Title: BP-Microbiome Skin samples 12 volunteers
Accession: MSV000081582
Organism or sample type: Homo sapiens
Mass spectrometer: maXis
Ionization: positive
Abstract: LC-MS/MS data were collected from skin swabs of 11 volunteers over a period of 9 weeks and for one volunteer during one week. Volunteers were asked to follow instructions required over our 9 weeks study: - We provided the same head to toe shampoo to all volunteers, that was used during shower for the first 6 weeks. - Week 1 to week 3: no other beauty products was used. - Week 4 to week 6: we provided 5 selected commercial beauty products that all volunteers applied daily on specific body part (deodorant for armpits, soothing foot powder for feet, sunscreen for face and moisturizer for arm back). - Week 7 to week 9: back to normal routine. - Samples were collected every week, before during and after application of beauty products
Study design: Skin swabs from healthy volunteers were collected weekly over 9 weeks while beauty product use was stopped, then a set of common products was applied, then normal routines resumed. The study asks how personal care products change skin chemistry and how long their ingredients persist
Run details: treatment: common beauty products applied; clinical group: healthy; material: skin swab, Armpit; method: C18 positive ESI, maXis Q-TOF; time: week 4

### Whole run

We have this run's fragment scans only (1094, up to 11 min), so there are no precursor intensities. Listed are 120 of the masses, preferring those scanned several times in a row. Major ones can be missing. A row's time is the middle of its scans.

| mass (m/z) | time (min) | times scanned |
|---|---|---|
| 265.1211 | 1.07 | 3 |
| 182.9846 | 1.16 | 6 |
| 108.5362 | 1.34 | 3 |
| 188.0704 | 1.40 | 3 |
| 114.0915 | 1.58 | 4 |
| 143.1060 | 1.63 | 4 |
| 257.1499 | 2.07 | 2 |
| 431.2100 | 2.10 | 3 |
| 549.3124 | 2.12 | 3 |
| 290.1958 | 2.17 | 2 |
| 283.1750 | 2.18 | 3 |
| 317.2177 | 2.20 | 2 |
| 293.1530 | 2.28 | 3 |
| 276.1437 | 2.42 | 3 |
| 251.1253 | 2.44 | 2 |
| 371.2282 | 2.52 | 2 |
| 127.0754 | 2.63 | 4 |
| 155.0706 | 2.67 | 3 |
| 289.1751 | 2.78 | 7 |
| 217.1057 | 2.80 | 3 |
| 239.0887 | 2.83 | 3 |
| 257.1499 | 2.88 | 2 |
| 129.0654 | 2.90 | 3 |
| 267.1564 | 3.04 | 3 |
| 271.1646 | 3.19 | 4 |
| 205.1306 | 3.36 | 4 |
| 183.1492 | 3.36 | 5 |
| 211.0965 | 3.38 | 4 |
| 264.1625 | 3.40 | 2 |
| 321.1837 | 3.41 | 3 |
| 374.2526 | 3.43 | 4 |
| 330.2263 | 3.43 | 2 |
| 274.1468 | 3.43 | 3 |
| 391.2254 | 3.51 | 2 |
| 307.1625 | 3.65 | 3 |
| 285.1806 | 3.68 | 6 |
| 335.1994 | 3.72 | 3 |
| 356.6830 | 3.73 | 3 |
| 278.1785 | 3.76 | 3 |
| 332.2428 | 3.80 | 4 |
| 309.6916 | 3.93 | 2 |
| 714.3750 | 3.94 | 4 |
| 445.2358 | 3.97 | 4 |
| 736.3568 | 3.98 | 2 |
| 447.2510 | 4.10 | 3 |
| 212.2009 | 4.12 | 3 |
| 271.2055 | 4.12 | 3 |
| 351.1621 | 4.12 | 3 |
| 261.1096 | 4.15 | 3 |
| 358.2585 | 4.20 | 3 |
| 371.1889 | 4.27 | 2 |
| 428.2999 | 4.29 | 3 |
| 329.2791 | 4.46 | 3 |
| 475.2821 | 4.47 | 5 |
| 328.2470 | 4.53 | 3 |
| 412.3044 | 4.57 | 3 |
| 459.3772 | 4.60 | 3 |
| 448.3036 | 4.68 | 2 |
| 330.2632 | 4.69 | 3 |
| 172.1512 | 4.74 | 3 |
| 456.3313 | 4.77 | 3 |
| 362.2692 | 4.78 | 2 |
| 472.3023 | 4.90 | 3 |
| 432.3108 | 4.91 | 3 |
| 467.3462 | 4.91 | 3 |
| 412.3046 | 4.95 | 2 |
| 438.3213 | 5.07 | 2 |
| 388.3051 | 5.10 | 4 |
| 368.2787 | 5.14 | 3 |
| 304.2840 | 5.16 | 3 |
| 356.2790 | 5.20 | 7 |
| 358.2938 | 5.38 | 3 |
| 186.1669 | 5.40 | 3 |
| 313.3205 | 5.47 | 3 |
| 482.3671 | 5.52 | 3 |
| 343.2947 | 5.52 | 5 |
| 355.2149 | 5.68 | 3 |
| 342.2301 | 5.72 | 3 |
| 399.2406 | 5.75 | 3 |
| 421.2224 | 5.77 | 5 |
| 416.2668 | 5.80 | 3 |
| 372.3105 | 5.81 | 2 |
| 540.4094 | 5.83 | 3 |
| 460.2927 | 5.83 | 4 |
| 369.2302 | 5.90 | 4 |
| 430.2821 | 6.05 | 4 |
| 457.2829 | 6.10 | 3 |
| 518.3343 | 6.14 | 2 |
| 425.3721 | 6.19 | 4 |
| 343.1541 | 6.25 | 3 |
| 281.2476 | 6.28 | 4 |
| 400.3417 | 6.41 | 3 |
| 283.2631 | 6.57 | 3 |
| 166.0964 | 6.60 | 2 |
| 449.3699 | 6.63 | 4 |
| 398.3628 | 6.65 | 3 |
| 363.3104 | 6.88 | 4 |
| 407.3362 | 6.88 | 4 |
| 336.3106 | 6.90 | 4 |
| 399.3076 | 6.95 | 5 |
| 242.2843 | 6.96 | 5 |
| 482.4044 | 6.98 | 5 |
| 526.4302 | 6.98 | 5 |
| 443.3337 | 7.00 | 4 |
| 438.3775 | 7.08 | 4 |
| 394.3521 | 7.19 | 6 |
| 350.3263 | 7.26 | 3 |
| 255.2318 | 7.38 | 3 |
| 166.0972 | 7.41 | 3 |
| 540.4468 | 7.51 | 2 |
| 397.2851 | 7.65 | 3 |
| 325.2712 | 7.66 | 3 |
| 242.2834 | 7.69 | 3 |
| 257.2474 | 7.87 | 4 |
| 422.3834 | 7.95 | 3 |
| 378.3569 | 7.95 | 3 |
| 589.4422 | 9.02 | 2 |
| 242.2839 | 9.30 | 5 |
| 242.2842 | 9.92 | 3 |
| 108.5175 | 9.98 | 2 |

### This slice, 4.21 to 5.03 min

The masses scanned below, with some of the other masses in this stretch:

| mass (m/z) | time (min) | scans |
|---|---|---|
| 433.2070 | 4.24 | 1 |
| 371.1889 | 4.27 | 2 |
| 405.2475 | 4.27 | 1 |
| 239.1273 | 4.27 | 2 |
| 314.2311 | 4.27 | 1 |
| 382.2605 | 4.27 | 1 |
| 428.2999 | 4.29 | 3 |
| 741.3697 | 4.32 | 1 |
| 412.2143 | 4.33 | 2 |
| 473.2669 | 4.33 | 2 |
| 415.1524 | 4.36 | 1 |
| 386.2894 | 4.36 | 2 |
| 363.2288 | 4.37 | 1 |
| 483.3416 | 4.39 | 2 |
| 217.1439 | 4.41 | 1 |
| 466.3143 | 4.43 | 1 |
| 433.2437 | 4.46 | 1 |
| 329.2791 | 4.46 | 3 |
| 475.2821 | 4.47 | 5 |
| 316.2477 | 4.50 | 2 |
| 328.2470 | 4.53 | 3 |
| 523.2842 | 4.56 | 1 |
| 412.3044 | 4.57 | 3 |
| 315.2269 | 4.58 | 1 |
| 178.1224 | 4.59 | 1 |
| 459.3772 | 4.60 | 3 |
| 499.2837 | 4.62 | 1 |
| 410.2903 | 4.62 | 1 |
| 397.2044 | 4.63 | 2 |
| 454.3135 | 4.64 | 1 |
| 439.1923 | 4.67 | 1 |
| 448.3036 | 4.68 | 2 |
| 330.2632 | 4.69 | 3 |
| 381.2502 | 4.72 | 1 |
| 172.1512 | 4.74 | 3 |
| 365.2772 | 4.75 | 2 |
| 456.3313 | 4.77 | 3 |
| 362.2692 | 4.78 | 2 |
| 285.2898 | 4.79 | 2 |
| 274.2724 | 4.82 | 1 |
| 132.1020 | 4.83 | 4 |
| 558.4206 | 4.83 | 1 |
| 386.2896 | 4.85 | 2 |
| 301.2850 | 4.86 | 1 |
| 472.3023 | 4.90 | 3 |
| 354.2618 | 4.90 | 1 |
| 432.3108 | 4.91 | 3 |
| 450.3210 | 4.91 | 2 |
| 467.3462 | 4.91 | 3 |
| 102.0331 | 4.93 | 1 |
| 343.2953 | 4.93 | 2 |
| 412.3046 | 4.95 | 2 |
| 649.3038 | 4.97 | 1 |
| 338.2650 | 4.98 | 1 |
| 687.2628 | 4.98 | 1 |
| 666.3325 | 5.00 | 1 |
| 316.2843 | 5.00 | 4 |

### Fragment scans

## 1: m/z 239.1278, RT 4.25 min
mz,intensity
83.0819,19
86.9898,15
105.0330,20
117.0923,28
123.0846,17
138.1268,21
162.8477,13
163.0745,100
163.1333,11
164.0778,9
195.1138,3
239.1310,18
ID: Ion C13H19O4+, likely [M+H]+ of C13H18O4; structure open. A better scan would help confirm this.
Structure candidates for C13H18O4 [M+H]+, most likely first: 1-(2-hydroxypropoxy)propan-2-yl benzoate, CC(O)COCC(C)OC(=O)c1ccccc1 (0.31); 1-(1-hydroxypropan-2-yloxy)propan-2-yl benzoate, CC(CO)OCC(C)OC(=O)c1ccccc1 (0.07); none of these (0.62)
Peaks: m/z 105.0330 C7H5O+; m/z 117.0923 C6H13O2+; m/z 163.0745 C10H11O2+

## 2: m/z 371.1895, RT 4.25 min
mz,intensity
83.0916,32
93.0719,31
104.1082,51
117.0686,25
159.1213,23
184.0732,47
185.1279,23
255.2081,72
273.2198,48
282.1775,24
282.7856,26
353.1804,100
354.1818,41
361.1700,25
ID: Precursor loses H2O to 353.1804. By mass alone: 104.1082 C5H14NO+. Ranked ion formulas (unconfirmed): C20H27N4OS+ 0.11.

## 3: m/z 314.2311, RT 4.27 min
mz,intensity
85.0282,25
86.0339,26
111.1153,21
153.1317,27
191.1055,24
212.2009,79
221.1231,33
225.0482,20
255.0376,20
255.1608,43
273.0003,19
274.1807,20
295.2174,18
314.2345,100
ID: Tentative composition C17H32NO4+. A better scan would help confirm this. Much of the strong signal is not assigned to this ion.

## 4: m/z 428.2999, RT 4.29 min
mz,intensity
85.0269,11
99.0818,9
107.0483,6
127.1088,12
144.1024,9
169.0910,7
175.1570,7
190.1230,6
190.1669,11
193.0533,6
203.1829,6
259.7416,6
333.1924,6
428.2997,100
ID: acylcarnitine; CAR 16:2;O2; C23H41NO6; [M+H]+. The places of the oxygens and of any double bond are not determined.
Peaks: m/z 85.0269 C4H5O2+; m/z 99.0818 C6H11O+; m/z 107.0483 C7H7O+; m/z 144.1024 C7H14NO2+; m/z 190.1230 C12H16NO+; m/z 428.2997 precursor

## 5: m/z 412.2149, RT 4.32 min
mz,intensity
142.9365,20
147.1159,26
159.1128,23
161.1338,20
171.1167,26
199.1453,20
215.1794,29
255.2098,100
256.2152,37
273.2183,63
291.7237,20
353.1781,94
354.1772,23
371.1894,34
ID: Tentative composition C21H34NO5S+. Another ion of the same compound would help confirm this.

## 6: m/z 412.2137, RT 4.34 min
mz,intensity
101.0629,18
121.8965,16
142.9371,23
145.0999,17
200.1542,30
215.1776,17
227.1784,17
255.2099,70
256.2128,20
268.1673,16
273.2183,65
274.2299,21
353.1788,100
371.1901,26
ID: Tentative composition C21H34NO5S+. Another ion of the same compound would help confirm this.
Peaks: m/z 145.0999 C11H13+; m/z 215.1776 C16H23+; m/z 227.1784 C17H23+; m/z 255.2099 C19H27+; m/z 353.1788 C19H29O4S+; m/z 371.1901 C19H31O5S+

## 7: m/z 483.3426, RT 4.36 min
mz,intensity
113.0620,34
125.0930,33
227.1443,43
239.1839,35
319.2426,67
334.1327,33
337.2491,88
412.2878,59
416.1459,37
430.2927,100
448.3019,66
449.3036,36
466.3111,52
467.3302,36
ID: [M+NH4]+ of C26H43NO6; a weak lead is glycocholic acid, CC(CCC(=O)NCC(=O)O)C1CCC2C3C(O)CC4CC(O)CCC4(C)C3CC(O)C12C or something close to it.
Peaks: m/z 227.1443 C16H19O+; m/z 319.2426 C24H31+; m/z 412.2878 C26H38NO3+; m/z 430.2927 C26H40NO4+; m/z 448.3019 C26H42NO5+; m/z 449.3036 C25H41N2O5+

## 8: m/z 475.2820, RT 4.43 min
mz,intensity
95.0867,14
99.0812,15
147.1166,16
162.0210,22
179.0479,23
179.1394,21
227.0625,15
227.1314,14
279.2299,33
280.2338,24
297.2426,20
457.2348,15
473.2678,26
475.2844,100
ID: Tentative composition C23H43N2O6S+. A better scan would help confirm this.
Peaks: m/z 95.0867 C7H11+; m/z 99.0812 C6H11O+; m/z 147.1166 C11H15+; m/z 162.0210 C5H8NO3S+; m/z 179.1394 C7H19N2O3+; m/z 227.0625 C13H11N2S+; m/z 297.2426 C18H33O3+; m/z 475.2844 precursor

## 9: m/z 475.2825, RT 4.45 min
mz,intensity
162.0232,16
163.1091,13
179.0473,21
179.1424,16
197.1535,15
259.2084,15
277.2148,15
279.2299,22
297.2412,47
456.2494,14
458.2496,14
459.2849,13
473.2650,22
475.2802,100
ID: Tentative composition C23H43N2O6S+. A better scan would help confirm this.
Peaks: m/z 162.0232 C5H8NO3S+; m/z 179.1424 C12H19O+; m/z 197.1535 C12H21O2+; m/z 259.2084 C15H31OS+; m/z 277.2148 C18H29O2+; m/z 297.2412 C18H33O3+; m/z 475.2802 precursor

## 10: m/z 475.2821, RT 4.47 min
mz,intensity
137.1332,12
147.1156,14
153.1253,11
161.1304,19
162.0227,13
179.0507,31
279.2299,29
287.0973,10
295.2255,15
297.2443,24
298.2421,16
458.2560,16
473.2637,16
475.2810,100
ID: Tentative composition C23H43N2O6S+. A better scan would help confirm this.
Peaks: m/z 137.1332 C10H17+; m/z 147.1156 C11H15+; m/z 162.0227 C5H8NO3S+; m/z 179.0507 C10H11OS+; m/z 295.2255 C18H31O3+; m/z 458.2560 C23H40NO6S+; m/z 475.2810 precursor

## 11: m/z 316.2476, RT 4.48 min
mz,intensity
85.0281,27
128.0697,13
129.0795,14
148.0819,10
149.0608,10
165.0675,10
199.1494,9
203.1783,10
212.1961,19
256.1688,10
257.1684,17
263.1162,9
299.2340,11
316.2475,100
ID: Tentative composition C17H34NO4+.

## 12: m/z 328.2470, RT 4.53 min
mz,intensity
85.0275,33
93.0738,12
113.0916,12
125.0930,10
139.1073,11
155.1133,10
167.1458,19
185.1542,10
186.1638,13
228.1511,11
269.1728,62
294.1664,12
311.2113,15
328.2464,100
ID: Tentative composition C18H34NO4+. A better scan would help confirm this.

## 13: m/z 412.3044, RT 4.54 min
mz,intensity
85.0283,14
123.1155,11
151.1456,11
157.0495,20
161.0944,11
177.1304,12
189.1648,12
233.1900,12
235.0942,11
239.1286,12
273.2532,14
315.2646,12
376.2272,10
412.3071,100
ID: Tentative composition C23H42NO5+. A better scan would help confirm this.

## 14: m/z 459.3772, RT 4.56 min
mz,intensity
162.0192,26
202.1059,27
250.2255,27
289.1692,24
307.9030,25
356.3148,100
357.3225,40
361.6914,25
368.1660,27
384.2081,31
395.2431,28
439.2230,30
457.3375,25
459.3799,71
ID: No annotation.

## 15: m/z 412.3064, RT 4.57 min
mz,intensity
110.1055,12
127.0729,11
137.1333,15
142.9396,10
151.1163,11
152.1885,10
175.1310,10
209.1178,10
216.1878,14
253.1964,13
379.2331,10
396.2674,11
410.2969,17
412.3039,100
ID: Tentative composition C23H42NO5+. A better scan would help confirm this.

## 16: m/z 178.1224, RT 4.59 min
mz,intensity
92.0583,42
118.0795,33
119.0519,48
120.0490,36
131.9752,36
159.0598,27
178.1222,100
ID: Composition C11H16NO+; not identified further. A better scan would help confirm this. Much of the strong signal is not assigned to this ion.

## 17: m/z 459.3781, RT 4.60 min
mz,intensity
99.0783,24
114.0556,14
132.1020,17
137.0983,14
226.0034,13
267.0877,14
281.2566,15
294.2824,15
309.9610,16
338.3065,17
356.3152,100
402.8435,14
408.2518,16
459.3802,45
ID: By mass alone: 114.0556 C5H8NO2+. Ranked ion formulas (unconfirmed): C25H51N2O5+ 0.12.

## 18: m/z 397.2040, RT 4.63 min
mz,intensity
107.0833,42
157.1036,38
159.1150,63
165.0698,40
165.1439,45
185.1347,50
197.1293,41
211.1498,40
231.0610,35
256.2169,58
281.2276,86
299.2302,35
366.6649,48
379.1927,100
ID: Ion C21H33O5S+, likely [M+H]+ of C21H32O5S; structure open. Much of the strong signal is not assigned to this ion.

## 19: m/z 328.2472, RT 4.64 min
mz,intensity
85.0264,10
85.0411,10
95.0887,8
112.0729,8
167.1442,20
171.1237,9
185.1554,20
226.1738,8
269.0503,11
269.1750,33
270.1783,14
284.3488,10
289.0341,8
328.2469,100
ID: Tentatively the lipid CAR 11:1 (C18H33NO4, [M+H]+).

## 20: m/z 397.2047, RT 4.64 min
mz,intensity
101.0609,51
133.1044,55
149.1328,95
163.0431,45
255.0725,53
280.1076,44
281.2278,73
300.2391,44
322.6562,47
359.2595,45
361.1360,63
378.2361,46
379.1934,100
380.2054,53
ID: Tentative composition C21H33O5S+. A better scan would help confirm this. Much of the strong signal is not assigned to this ion.

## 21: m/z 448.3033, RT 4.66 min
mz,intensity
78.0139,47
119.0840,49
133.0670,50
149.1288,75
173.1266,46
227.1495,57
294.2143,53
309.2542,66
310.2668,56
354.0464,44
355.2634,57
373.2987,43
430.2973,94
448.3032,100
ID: Tentative composition C26H42NO5+. A better scan would help confirm this. Much of the strong signal is not assigned to this ion.

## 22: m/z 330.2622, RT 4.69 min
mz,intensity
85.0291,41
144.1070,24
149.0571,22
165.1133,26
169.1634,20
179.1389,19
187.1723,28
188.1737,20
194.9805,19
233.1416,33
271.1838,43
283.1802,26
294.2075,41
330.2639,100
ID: Tentative composition C18H36NO4+. A better scan would help confirm this. Much of the strong signal is not assigned to this ion.

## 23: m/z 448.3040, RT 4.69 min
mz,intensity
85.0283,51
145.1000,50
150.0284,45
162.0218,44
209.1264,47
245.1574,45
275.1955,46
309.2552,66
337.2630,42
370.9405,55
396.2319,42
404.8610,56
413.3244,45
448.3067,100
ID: Tentative composition C26H42NO5+. A better scan would help confirm this. Much of the strong signal is not assigned to this ion.

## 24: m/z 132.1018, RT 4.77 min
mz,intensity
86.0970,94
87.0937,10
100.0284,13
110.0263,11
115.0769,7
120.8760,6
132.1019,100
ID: Ion C6H14NO2+, likely [M+H]+ of C6H13NO2; structure open.
Structure candidates for C6H13NO2 [M+H]+, most likely first: Isoleucine, CCC(C)C(N)C(=O)O (0.15); (2-amino-3-methylbutan-2-yl) formate, CC(C)C(C)(N)OC=O (0.05); Leucine, CC(C)CC(N)C(=O)O (0.05); none of these (0.75)
Peaks: m/z 86.0970 C5H12N+; m/z 132.1019 precursor

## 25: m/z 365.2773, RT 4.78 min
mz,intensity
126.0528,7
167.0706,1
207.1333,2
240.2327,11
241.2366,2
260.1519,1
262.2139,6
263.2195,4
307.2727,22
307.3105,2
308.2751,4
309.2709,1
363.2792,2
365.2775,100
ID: [M+Na]+ of C19H38N2O3: Lauramidopropyl betaine, CCCCCCCCCCCC(=O)NCCC[N+](C)(C)CC(=O)[O-], or an isomer much like it. Class: Carboxylic acids and derivatives.
Peaks: m/z 126.0528 C4H9NNaO2+; m/z 167.0706 C9H11O3+; m/z 240.2327 C15H30NO+; m/z 365.2775 precursor

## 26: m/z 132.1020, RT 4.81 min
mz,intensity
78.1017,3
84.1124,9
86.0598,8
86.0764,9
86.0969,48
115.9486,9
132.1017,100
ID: Ion C6H14NO2+, likely [M+H]+ of C6H13NO2; structure open.
Structure candidates for C6H13NO2 [M+H]+, most likely first: Leucine, CC(C)CC(N)C(=O)O (0.13); Isoleucine, CCC(C)C(N)C(=O)O (0.04); none of these (0.83)
Peaks: m/z 86.0598 C4H8NO+; m/z 86.0969 C5H12N+; m/z 132.1017 precursor

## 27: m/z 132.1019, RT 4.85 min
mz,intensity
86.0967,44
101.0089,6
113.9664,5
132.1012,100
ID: Ion C6H14NO2+, likely [M+H]+ of C6H13NO2; structure open.
Structure candidates for C6H13NO2 [M+H]+, most likely first: Isoleucine, CCC(C)C(N)C(=O)O (0.26); Leucine, CC(C)CC(N)C(=O)O (0.06); none of these (0.68)
Peaks: m/z 86.0967 C5H12N+; m/z 132.1012 precursor

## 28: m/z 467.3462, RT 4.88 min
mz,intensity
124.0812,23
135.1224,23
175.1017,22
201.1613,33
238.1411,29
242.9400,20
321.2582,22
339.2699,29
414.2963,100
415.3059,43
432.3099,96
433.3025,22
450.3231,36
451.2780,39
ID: [M+NH4]+ of C26H43NO5; probably glycodeoxycholic acid, CC(CCC(=O)NCC(=O)O)C1CCC2C3CCC4CC(O)CCC4(C)C3CC(O)C12C or a near isomer.
Structure candidates for C26H43NO5 [M+NH4]+, most likely first: glycodeoxycholic acid, CC(CCC(=O)NCC(=O)O)C1CCC2C3CCC4CC(O)CCC4(C)C3CC(O)C12C (0.32); Glycoursodeoxycholic acid, CC(CCC(=O)NCC(=O)O)C1CCC2C3C(O)CC4CC(O)CCC4(C)C3CCC12C (0.08); Glycohyodeoxycholic acid, CC(CCC(=O)NCC(=O)O)C1CCC2C3CC(O)C4CC(O)CCC4(C)C3CCC12C (0.07); none of these (0.53)
Peaks: m/z 201.1613 C10H21N2O2+; m/z 321.2582 C24H33+; m/z 339.2699 C24H35O+; m/z 414.2963 C26H40NO3+; m/z 432.3099 C26H42NO4+; m/z 433.3025 C25H41N2O4+; m/z 450.3231 C26H44NO5+

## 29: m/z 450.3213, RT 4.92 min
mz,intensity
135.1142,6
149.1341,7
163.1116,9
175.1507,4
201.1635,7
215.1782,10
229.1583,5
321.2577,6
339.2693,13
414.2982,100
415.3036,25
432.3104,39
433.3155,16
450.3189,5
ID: Comes out with scan 28, and together they fit one molecule, C26H43NO5, as [M+NH4]+ there and [M+H]+ here. Going by this scan only: Tentative: Glycoursodeoxycholic acid (C26H43NO5, [M+H]+), CC(CCC(=O)NCC(=O)O)C1CCC2C3C(O)CC4CC(O)CCC4(C)C3CCC12C, or a close isomer.
Peaks: m/z 163.1116 C11H15O+; m/z 201.1635 C15H21+; m/z 215.1782 C16H23+; m/z 229.1583 C16H21O+; m/z 321.2577 C24H33+; m/z 339.2693 C24H35O+; m/z 414.2982 C26H40NO3+; m/z 432.3104 C26H42NO4+; m/z 450.3189 precursor

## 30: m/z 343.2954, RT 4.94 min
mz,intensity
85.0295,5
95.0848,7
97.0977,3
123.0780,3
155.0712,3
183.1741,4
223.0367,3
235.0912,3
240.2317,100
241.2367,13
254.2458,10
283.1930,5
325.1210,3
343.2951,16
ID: Composition C19H39N2O3+; not identified further.
Peaks: m/z 85.0295 C4H5O2+; m/z 95.0848 C7H11+; m/z 183.1741 C12H23O+; m/z 240.2317 C15H30NO+; m/z 254.2458 C16H32NO+; m/z 343.2951 precursor

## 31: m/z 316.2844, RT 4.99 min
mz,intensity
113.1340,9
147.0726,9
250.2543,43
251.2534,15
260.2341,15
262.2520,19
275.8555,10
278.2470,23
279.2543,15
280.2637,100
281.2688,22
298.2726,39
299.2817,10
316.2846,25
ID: Composition C18H38NO3+; not identified further.
Structure candidates for C18H37NO3 [M+H]+, most likely first: Prosopine, CC(O)CCCCCCCCCCC1CCC(O)C(CO)N1 (0.10); none of these (0.90)
Peaks: m/z 250.2543 C17H32N+; m/z 262.2520 C18H32N+; m/z 280.2637 C18H34NO+; m/z 298.2726 C18H36NO2+; m/z 316.2846 precursor

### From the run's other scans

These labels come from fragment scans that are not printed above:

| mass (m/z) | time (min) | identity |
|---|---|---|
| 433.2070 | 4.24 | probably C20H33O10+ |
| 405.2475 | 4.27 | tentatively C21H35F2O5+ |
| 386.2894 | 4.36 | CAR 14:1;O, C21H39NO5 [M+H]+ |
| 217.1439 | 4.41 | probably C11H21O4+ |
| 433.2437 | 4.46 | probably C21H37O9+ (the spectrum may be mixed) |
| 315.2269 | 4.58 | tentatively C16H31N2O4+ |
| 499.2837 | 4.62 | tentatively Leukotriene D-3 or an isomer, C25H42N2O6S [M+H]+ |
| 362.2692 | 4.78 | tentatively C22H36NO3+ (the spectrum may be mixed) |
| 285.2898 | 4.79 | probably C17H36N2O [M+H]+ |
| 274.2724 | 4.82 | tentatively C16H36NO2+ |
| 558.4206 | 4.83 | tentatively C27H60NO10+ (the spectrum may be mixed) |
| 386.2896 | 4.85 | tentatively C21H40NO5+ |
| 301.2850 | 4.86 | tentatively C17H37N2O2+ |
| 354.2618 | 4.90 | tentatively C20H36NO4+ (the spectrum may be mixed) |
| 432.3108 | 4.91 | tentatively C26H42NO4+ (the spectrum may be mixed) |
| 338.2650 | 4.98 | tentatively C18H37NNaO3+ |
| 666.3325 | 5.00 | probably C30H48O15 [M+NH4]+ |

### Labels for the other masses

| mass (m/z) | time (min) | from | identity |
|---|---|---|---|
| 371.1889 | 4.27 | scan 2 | not assigned |
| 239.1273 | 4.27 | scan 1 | probably C13H18O4 [M+H]+ |
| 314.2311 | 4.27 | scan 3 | tentatively C17H32NO4+ (the spectrum may be mixed) |
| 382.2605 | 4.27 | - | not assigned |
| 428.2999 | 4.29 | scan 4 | CAR 16:2;O2, C23H41NO6 [M+H]+ |
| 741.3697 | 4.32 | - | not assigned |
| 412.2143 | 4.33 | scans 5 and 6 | tentatively C21H34NO5S+ |
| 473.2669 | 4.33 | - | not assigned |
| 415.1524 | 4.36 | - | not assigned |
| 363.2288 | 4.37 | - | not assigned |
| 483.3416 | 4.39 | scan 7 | tentatively glycocholic acid or an isomer, C26H43NO6 [M+NH4]+ |
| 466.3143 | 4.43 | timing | probably [M+H]+ of the molecule that gives 483.3416 (tentatively glycocholic acid or an isomer) |
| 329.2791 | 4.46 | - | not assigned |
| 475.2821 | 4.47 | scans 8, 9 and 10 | tentatively C23H43N2O6S+ |
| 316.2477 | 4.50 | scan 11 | tentatively C17H34NO4+ |
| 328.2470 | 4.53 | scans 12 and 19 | tentatively CAR 11:1, C18H33NO4 [M+H]+ |
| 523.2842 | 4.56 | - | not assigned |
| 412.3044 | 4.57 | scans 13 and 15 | tentatively C23H42NO5+ |
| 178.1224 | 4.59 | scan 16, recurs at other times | probably C11H16NO+ (the spectrum may be mixed) (perhaps background, or a peak's tail) |
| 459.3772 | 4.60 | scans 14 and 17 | not assigned |
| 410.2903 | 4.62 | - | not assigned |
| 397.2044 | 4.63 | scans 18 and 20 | probably C21H32O5S [M+H]+ (the spectrum may be mixed) |
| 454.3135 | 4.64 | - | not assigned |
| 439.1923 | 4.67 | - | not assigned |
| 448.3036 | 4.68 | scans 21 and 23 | tentatively C26H42NO5+ (the spectrum may be mixed) |
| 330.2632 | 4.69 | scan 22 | tentatively C18H36NO4+ (the spectrum may be mixed) |
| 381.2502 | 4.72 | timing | probably [M+K]+ of the molecule that gives 365.2772 (Lauramidopropyl betaine or an isomer), usually a lab contaminant |
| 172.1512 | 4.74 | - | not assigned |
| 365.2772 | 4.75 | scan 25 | Lauramidopropyl betaine or an isomer, C19H38N2O3 [M+Na]+, usually a lab contaminant |
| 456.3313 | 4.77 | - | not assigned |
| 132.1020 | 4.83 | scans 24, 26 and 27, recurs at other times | probably C6H13NO2 [M+H]+ (perhaps background, or a peak's tail) |
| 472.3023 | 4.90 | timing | probably [M+Na]+ of the molecule that gives 467.3462 (likely glycodeoxycholic acid or an isomer) |
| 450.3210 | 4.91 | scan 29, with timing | tentatively Glycoursodeoxycholic acid or an isomer, C26H43NO5 [M+H]+, though it may just be [M+H]+ of the molecule that gives 467.3462 (likely glycodeoxycholic acid or an isomer) |
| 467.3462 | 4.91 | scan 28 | likely glycodeoxycholic acid or an isomer, C26H43NO5 [M+NH4]+ |
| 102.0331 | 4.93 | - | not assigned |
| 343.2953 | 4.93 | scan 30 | C19H39N2O3+ |
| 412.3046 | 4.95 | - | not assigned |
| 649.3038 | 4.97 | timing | probably [M+H]+ of the molecule that gives 666.3325 (C30H48O15) |
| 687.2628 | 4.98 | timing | probably [M+K]+ of the molecule that gives 666.3325 (C30H48O15) |
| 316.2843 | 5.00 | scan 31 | C18H38NO3+ |

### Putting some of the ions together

- At 4.39 min, 2 masses probably come from one molecule, tentatively glycocholic acid or an isomer (C26H43NO6): 483.3416 [M+NH4]+ and 466.3143 [M+H]+.
- At 4.75 min, 2 masses probably come from one molecule, Lauramidopropyl betaine or an isomer (C19H38N2O3), usually a lab contaminant: 365.2772 [M+Na]+ and 381.2502 [M+K]+.
- At 4.91 min, 2 masses probably come from one molecule, likely glycodeoxycholic acid or an isomer (C26H43NO5): 467.3462 [M+NH4]+ and 472.3023 [M+Na]+.
- At 5.00 min, 3 masses probably come from one molecule, C30H48O15: 666.3325 [M+NH4]+, 649.3038 [M+H]+ and 687.2628 [M+K]+.